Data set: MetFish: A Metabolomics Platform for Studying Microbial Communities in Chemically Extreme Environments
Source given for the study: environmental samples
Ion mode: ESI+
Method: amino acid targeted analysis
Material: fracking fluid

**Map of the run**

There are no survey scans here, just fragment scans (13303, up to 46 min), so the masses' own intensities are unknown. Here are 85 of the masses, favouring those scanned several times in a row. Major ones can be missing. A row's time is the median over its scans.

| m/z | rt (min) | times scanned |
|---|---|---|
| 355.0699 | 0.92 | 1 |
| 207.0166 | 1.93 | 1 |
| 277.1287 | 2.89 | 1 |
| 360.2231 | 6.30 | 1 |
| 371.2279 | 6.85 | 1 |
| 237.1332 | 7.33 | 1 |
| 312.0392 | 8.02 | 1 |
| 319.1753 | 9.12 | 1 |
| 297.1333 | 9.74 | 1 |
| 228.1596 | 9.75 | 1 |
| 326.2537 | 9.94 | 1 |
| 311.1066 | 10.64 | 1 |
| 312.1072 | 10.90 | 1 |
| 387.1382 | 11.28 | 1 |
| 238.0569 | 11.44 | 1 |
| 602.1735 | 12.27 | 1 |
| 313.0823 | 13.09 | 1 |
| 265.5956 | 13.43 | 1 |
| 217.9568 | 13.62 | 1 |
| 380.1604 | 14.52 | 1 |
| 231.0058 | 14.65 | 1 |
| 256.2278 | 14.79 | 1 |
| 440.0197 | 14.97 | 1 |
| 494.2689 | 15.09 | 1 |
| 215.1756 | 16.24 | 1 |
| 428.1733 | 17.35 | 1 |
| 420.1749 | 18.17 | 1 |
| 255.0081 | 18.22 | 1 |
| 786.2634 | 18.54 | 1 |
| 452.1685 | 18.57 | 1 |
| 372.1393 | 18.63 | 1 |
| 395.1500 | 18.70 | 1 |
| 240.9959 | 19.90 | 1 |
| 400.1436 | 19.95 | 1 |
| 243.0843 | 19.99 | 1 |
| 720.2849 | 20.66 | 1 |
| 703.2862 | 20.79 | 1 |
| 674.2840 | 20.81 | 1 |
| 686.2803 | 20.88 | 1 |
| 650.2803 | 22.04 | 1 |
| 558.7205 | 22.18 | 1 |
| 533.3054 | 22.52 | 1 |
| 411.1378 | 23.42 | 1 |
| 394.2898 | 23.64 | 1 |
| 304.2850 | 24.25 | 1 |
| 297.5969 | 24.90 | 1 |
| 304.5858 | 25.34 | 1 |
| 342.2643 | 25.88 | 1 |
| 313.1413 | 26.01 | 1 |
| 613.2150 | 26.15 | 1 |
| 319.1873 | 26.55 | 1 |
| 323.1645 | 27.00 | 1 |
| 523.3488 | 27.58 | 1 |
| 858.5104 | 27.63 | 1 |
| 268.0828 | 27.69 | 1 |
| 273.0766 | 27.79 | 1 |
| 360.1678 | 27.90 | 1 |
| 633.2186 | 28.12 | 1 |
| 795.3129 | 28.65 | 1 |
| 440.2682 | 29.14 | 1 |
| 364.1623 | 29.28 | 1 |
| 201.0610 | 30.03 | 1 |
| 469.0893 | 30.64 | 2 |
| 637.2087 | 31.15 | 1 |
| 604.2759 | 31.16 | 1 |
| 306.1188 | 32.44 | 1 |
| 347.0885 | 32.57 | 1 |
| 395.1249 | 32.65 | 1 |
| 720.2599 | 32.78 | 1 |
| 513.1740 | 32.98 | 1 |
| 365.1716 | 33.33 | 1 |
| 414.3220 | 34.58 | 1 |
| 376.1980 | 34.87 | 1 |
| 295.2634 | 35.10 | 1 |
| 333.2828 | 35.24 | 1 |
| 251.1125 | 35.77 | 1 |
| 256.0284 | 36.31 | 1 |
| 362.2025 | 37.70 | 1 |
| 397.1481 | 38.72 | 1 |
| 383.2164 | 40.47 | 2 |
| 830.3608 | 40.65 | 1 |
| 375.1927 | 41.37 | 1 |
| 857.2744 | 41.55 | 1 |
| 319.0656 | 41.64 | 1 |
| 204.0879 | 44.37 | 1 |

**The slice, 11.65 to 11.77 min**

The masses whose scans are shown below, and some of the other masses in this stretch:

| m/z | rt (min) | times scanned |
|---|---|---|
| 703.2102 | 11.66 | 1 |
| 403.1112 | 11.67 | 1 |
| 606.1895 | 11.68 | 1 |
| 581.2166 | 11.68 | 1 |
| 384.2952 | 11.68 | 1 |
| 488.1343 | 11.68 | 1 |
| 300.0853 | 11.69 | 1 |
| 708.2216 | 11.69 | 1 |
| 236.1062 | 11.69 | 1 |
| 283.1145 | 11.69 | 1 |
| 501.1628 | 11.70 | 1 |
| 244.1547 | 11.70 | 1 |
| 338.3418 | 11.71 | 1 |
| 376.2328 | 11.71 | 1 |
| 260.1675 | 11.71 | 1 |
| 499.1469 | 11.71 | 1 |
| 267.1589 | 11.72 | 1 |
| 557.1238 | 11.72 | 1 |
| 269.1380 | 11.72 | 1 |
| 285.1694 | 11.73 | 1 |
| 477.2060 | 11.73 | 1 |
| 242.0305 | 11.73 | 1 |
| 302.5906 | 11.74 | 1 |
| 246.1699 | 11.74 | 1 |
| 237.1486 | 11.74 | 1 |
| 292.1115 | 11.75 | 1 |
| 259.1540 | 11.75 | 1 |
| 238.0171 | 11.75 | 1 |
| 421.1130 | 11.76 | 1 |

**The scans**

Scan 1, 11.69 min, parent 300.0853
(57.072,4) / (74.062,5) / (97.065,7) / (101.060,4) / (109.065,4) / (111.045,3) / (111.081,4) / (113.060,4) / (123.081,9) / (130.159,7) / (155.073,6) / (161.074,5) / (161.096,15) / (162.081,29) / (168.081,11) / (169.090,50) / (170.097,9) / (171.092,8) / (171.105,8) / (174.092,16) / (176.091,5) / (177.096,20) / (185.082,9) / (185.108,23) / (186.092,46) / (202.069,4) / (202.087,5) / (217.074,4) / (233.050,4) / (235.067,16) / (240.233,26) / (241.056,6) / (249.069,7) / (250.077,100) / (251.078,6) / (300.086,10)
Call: Fragments with one fitting formula: 123.081 C8H11O+, 97.065 C6H9O+. Formula: undetermined. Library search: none.

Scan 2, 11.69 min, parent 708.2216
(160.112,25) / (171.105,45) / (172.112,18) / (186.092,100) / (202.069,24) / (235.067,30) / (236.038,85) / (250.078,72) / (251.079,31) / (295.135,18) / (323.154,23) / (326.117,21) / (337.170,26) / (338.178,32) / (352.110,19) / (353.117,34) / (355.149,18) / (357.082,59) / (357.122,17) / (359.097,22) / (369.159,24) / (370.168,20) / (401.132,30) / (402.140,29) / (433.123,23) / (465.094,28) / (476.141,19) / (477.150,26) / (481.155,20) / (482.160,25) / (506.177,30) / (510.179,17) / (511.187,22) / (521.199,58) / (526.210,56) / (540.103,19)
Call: Fragments with one fitting formula: 172.112 C12H14N+, 160.112 C11H14N+. Formula: undetermined. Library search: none.

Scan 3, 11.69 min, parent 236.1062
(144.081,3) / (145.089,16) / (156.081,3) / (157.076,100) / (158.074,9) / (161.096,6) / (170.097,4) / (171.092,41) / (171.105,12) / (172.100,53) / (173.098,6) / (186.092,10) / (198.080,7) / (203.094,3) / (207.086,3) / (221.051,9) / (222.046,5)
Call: Formula: undetermined. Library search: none.

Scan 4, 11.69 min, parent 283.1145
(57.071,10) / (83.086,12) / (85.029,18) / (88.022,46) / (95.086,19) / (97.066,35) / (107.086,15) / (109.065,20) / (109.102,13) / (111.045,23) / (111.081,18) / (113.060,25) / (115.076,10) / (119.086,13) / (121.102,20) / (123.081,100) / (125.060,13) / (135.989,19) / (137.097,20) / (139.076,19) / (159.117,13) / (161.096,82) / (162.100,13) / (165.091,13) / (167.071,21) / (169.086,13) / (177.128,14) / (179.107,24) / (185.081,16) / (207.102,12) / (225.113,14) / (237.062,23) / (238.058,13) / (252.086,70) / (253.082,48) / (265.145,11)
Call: Mass differences fit C2H7N to 238.058. Fragments with one fitting formula: 159.117 C12H15+, 125.060 C7H9O2+, 123.081 C8H11O+, 121.102 C9H13+, 119.086 C9H11+, 115.076 C6H11O2+, 113.060 C6H9O2+, 111.081 C7H11O+, 111.045 C6H7O2+, 109.102 C8H13+, 109.065 C7H9O+, 107.086 C8H11+, 97.066 C6H9O+, 95.086 C7H11+, 85.029 C4H5O2+, 83.086 C6H11+, 57.071 C4H9+. Formula: undetermined. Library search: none.

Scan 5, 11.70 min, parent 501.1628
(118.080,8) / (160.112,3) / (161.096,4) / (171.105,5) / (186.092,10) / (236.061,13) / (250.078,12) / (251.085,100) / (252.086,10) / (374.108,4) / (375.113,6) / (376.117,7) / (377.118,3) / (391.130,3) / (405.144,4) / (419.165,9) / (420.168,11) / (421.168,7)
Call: [2M+H]+ of C12H14N2O2S; best candidate, uncertain: Dansylamide, CN(C)c1cccc2c(S(N)(=O)=O)cccc12. Another ion of the same compound would help confirm this.
Peak formulas, by exact mass: m/z 186.092 C12H12NO+; m/z 250.078 C12H14N2O2S+•; m/z 251.085 C12H15N2O2S+; m/z 375.113 C17H19N4O4S+; m/z 376.117 C18H22N3O2S2+; m/z 405.144 C19H25N4O2S2+ (loss of C5H4O2)

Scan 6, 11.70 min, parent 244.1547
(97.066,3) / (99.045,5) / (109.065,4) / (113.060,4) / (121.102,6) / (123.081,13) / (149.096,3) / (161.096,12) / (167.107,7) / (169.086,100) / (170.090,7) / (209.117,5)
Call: C12H22NO4+; most likely C12H18O4 as [M+NH4]+. No structure assigned.
Peak formulas, by exact mass: m/z 99.045 C5H7O2+; m/z 109.065 C7H9O+; m/z 121.102 C9H13+; m/z 123.081 C8H11O+; m/z 161.096 C11H13O+; m/z 167.107 C10H15O2+ (loss of C2H7NO2); m/z 169.086 C9H13O3+ (loss of C3H9NO); m/z 209.117 C12H17O3+ (loss of H2O + NH3)

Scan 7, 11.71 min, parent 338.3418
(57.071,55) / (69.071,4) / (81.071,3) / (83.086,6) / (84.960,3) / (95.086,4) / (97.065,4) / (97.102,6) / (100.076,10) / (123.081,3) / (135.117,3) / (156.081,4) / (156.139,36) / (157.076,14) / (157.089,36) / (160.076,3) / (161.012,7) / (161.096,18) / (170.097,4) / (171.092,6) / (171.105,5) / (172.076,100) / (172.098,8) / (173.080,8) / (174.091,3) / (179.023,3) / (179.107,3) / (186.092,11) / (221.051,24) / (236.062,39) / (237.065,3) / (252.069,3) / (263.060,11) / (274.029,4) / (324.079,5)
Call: Tentative composition C22H44NO+.

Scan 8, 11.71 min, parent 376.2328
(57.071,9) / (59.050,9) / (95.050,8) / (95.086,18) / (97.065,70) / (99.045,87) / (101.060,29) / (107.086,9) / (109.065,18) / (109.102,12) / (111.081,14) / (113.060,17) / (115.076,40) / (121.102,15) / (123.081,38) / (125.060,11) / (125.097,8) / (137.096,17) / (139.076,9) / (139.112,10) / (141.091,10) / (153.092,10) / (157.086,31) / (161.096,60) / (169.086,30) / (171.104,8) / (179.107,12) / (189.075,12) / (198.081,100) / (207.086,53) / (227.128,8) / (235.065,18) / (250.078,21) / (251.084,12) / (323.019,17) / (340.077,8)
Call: Fragments with one fitting formula: 125.097 C8H13O+, 125.060 C7H9O2+, 123.081 C8H11O+, 121.102 C9H13+, 115.076 C6H11O2+, 113.060 C6H9O2+, 111.081 C7H11O+, 109.102 C8H13+, 109.065 C7H9O+, 107.086 C8H11+, 101.060 C5H9O2+, 99.045 C5H7O2+, 97.065 C6H9O+, 95.086 C7H11+, 95.050 C6H7O+, 59.050 C3H7O+, 57.071 C4H9+. Formula: undetermined. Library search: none.

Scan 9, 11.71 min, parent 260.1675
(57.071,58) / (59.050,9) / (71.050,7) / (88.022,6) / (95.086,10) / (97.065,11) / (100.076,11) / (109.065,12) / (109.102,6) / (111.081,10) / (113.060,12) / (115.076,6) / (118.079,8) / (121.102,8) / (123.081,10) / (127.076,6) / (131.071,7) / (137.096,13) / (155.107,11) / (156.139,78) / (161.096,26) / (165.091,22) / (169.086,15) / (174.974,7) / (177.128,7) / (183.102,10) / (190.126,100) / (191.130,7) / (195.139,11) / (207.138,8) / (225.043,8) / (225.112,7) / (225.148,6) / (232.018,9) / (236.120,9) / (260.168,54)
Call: Fragments with one fitting formula: 127.076 C7H11O2+, 115.076 C6H11O2+, 113.060 C6H9O2+, 111.081 C7H11O+, 109.102 C8H13+, 100.076 C5H10NO+, 97.065 C6H9O+, 95.086 C7H11+, 71.050 C4H7O+, 59.050 C3H7O+, 57.071 C4H9+. Tentative formulas, best first: C13H26NO2S+ 0.36. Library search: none.

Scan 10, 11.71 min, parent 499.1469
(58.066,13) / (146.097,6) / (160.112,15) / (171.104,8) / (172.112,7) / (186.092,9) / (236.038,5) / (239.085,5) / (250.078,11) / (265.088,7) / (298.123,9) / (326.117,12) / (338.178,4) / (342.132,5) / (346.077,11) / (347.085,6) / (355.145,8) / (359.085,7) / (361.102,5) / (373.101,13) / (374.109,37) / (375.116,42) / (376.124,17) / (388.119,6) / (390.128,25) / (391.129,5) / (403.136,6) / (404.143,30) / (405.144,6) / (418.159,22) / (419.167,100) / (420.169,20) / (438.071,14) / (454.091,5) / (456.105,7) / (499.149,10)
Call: Fragments with one fitting formula: 172.112 C12H14N+, 160.112 C11H14N+, 146.097 C10H12N+, 58.066 C3H8N+. Formula: undetermined. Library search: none.

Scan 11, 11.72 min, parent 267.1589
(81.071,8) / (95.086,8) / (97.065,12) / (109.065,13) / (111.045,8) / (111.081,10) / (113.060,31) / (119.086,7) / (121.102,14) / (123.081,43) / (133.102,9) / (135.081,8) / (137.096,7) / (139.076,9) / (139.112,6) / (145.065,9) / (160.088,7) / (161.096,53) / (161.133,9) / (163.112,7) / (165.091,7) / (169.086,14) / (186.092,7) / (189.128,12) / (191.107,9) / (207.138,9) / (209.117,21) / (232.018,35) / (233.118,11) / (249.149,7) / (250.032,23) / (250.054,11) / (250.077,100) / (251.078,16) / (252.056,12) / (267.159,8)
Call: Ion formula C15H23O4+; adduct and structure open.
Peak formulas, by exact mass: m/z 81.071 C6H9+; m/z 95.086 C7H11+; m/z 97.065 C6H9O+; m/z 109.065 C7H9O+; m/z 111.045 C6H7O2+; m/z 111.081 C7H11O+; m/z 113.060 C6H9O2+; m/z 119.086 C9H11+; m/z 121.102 C9H13+; m/z 123.081 C8H11O+; m/z 133.102 C10H13+; m/z 135.081 C9H11O+; m/z 137.096 C9H13O+; m/z 139.076 C8H11O2+; m/z 139.112 C9H15O+; m/z 145.065 C10H9O+; m/z 161.096 C11H13O+; m/z 161.133 C12H17+; m/z 163.112 C11H15O+; m/z 165.091 C10H13O2+; m/z 169.086 C9H13O3+ (loss of C6H10O); m/z 189.128 C13H17O+ (loss of C2H6O3); m/z 191.107 C12H15O2+ (loss of C3H8O2); m/z 207.138 C13H19O2+ (loss of C2H4O2); m/z 209.117 C12H17O3+ (loss of C3H6O); m/z 233.118 C14H17O3+; m/z 249.149 C15H21O3+ (loss of H2O); m/z 267.159 precursor

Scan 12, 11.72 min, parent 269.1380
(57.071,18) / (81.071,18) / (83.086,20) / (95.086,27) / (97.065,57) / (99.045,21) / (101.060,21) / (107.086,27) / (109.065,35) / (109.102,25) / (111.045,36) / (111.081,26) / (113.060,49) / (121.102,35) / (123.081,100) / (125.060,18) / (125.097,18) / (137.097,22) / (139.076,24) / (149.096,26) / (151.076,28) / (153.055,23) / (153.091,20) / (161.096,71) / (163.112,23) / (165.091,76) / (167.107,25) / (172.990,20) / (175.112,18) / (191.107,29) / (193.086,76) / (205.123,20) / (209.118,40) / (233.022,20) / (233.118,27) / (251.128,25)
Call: Ion formula C14H21O5+; adduct and structure open.
Peak formulas, by exact mass: m/z 57.071 C4H9+; m/z 81.071 C6H9+; m/z 83.086 C6H11+; m/z 95.086 C7H11+; m/z 97.065 C6H9O+; m/z 99.045 C5H7O2+; m/z 101.060 C5H9O2+; m/z 107.086 C8H11+; m/z 109.065 C7H9O+; m/z 109.102 C8H13+; m/z 111.045 C6H7O2+; m/z 111.081 C7H11O+; m/z 113.060 C6H9O2+; m/z 121.102 C9H13+; m/z 123.081 C8H11O+; m/z 125.060 C7H9O2+; m/z 125.097 C8H13O+; m/z 137.097 C9H13O+; m/z 139.076 C8H11O2+; m/z 149.096 C10H13O+; m/z 151.076 C9H11O2+; m/z 153.055 C8H9O3+; m/z 153.091 C9H13O2+; m/z 161.096 C11H13O+; m/z 163.112 C11H15O+; m/z 165.091 C10H13O2+; m/z 167.107 C10H15O2+; m/z 175.112 C12H15O+ (loss of C2H6O4); m/z 191.107 C12H15O2+ (loss of C2H6O3); m/z 193.086 C11H13O3+ (loss of C3H8O2); m/z 205.123 C13H17O2+ (loss of CH2O2 + H2O); m/z 209.118 C12H17O3+ (loss of C2H4O2); m/z 233.118 C14H17O3+ (loss of 2 H2O); m/z 251.128 C14H19O4+ (loss of H2O)

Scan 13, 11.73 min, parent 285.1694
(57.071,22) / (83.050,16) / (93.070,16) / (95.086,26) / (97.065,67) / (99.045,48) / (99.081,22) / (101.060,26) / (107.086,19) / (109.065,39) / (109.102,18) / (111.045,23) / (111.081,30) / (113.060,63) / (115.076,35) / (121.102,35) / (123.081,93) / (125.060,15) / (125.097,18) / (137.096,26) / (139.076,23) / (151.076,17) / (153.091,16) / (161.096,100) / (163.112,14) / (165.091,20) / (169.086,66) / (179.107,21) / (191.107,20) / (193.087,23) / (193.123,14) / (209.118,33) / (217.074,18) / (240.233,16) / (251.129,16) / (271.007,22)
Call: C15H25O5+; most likely C15H24O5 as [M+H]+. No structure assigned.
Peak formulas, by exact mass: m/z 57.071 C4H9+; m/z 83.050 C5H7O+; m/z 93.070 C7H9+; m/z 95.086 C7H11+; m/z 97.065 C6H9O+; m/z 99.045 C5H7O2+; m/z 99.081 C6H11O+; m/z 101.060 C5H9O2+; m/z 107.086 C8H11+; m/z 109.065 C7H9O+; m/z 109.102 C8H13+; m/z 111.045 C6H7O2+; m/z 111.081 C7H11O+; m/z 113.060 C6H9O2+; m/z 115.076 C6H11O2+; m/z 121.102 C9H13+; m/z 123.081 C8H11O+; m/z 125.060 C7H9O2+; m/z 125.097 C8H13O+; m/z 137.096 C9H13O+; m/z 139.076 C8H11O2+; m/z 151.076 C9H11O2+; m/z 153.091 C9H13O2+; m/z 163.112 C11H15O+; m/z 165.091 C10H13O2+; m/z 169.086 C9H13O3+; m/z 179.107 C11H15O2+; m/z 191.107 C12H15O2+; m/z 193.123 C12H17O2+ (loss of C3H8O3); m/z 209.118 C12H17O3+ (loss of C3H8O2); m/z 251.129 C14H19O4+

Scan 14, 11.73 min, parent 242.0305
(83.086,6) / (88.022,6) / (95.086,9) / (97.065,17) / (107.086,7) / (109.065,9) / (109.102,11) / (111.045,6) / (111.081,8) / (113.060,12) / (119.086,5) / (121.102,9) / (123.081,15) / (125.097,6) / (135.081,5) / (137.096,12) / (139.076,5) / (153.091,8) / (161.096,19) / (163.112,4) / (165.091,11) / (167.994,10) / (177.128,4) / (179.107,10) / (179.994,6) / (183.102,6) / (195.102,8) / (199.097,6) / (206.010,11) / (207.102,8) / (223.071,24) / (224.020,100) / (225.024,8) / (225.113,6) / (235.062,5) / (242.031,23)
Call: Tentative composition C10H12NO2S2+.
Peak formulas, by exact mass: m/z 88.022 C3H6NS+; m/z 95.086 C7H11+; m/z 97.065 C6H9O+; m/z 107.086 C8H11+; m/z 109.065 C7H9O+; m/z 111.045 C6H7O2+; m/z 111.081 C7H11O+; m/z 113.060 C6H9O2+; m/z 119.086 C9H11+; m/z 123.081 C8H11O+; m/z 135.081 C9H11O+; m/z 139.076 C8H11O2+; m/z 167.994 C7H6NS2+ (loss of C3H6O2); m/z 179.994 C8H6NS2+ (loss of C2H6O2); m/z 206.010 C10H8NS2+ (loss of 2 H2O); m/z 224.020 C10H10NOS2+ (loss of H2O); m/z 242.031 precursor

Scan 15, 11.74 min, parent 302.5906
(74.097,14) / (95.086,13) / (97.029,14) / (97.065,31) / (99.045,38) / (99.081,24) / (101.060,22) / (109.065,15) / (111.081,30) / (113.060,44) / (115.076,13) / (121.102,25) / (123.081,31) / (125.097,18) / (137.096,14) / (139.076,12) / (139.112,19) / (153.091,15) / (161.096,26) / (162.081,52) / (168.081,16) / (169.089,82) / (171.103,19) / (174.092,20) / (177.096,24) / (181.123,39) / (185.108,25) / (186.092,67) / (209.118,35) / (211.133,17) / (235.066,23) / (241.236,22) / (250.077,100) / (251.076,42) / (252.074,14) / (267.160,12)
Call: Fragments with one fitting formula: 101.060 C5H9O2+, 99.081 C6H11O+, 99.045 C5H7O2+, 97.065 C6H9O+, 97.029 C5H5O2+, 95.086 C7H11+, 74.097 C4H12N+. Formula: undetermined. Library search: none.

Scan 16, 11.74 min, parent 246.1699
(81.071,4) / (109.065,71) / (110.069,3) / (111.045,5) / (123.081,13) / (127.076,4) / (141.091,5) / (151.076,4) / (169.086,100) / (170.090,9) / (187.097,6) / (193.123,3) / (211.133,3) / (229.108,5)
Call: C12H24NO4+; most likely C12H20O4 as [M+NH4]+. No structure assigned.
Peak formulas, by exact mass: m/z 81.071 C6H9+; m/z 109.065 C7H9O+; m/z 111.045 C6H7O2+; m/z 123.081 C8H11O+; m/z 141.091 C8H13O2+; m/z 151.076 C9H11O2+; m/z 169.086 C9H13O3+; m/z 187.097 C9H15O4+ (loss of C3H9N)

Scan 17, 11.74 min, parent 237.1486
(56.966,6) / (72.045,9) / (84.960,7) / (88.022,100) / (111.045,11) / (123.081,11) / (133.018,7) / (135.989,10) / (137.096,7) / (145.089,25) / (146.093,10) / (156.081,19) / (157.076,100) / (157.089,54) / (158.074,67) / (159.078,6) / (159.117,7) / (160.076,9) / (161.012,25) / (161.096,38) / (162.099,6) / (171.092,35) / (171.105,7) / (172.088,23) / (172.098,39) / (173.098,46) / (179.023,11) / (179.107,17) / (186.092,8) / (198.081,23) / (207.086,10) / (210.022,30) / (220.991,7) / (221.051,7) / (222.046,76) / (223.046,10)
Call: C14H21O3+; most likely C14H20O3 as [M+H]+. No structure assigned.

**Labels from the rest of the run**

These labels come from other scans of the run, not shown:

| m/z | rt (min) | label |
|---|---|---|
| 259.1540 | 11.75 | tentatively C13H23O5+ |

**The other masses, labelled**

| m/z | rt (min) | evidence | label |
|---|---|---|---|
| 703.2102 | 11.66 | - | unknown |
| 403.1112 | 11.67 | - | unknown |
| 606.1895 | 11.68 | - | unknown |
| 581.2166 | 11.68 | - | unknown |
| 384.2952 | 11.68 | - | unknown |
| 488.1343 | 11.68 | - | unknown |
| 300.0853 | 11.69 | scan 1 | unknown |
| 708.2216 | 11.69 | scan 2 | unknown |
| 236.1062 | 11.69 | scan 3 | unknown |
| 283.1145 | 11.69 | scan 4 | unknown |
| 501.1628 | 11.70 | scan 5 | tentatively Dansylamide, C12H14N2O2S [2M+H]+ |
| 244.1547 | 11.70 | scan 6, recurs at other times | probably C12H18O4 [M+NH4]+ (perhaps background, or a peak's tail) |
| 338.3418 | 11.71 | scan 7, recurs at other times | tentatively C22H44NO+ (perhaps background, or a peak's tail) |
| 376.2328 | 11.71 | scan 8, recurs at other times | unknown (perhaps background, or a peak's tail) |
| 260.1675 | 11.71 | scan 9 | unknown |
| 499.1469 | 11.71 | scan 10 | unknown |
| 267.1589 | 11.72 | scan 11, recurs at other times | C15H23O4+ (perhaps background, or a peak's tail) |
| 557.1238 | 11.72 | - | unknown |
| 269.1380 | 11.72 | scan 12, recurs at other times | C14H21O5+ (perhaps background, or a peak's tail) |
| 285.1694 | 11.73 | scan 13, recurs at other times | probably C15H24O5 [M+H]+ (perhaps background, or a peak's tail) |
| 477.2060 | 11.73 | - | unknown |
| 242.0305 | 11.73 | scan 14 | tentatively C10H12NO2S2+ |
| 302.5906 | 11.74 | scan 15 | unknown |
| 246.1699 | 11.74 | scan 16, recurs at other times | probably C12H20O4 [M+NH4]+ (perhaps background, or a peak's tail) |
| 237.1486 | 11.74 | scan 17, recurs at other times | probably C14H20O3 [M+H]+ (perhaps background, or a peak's tail) |
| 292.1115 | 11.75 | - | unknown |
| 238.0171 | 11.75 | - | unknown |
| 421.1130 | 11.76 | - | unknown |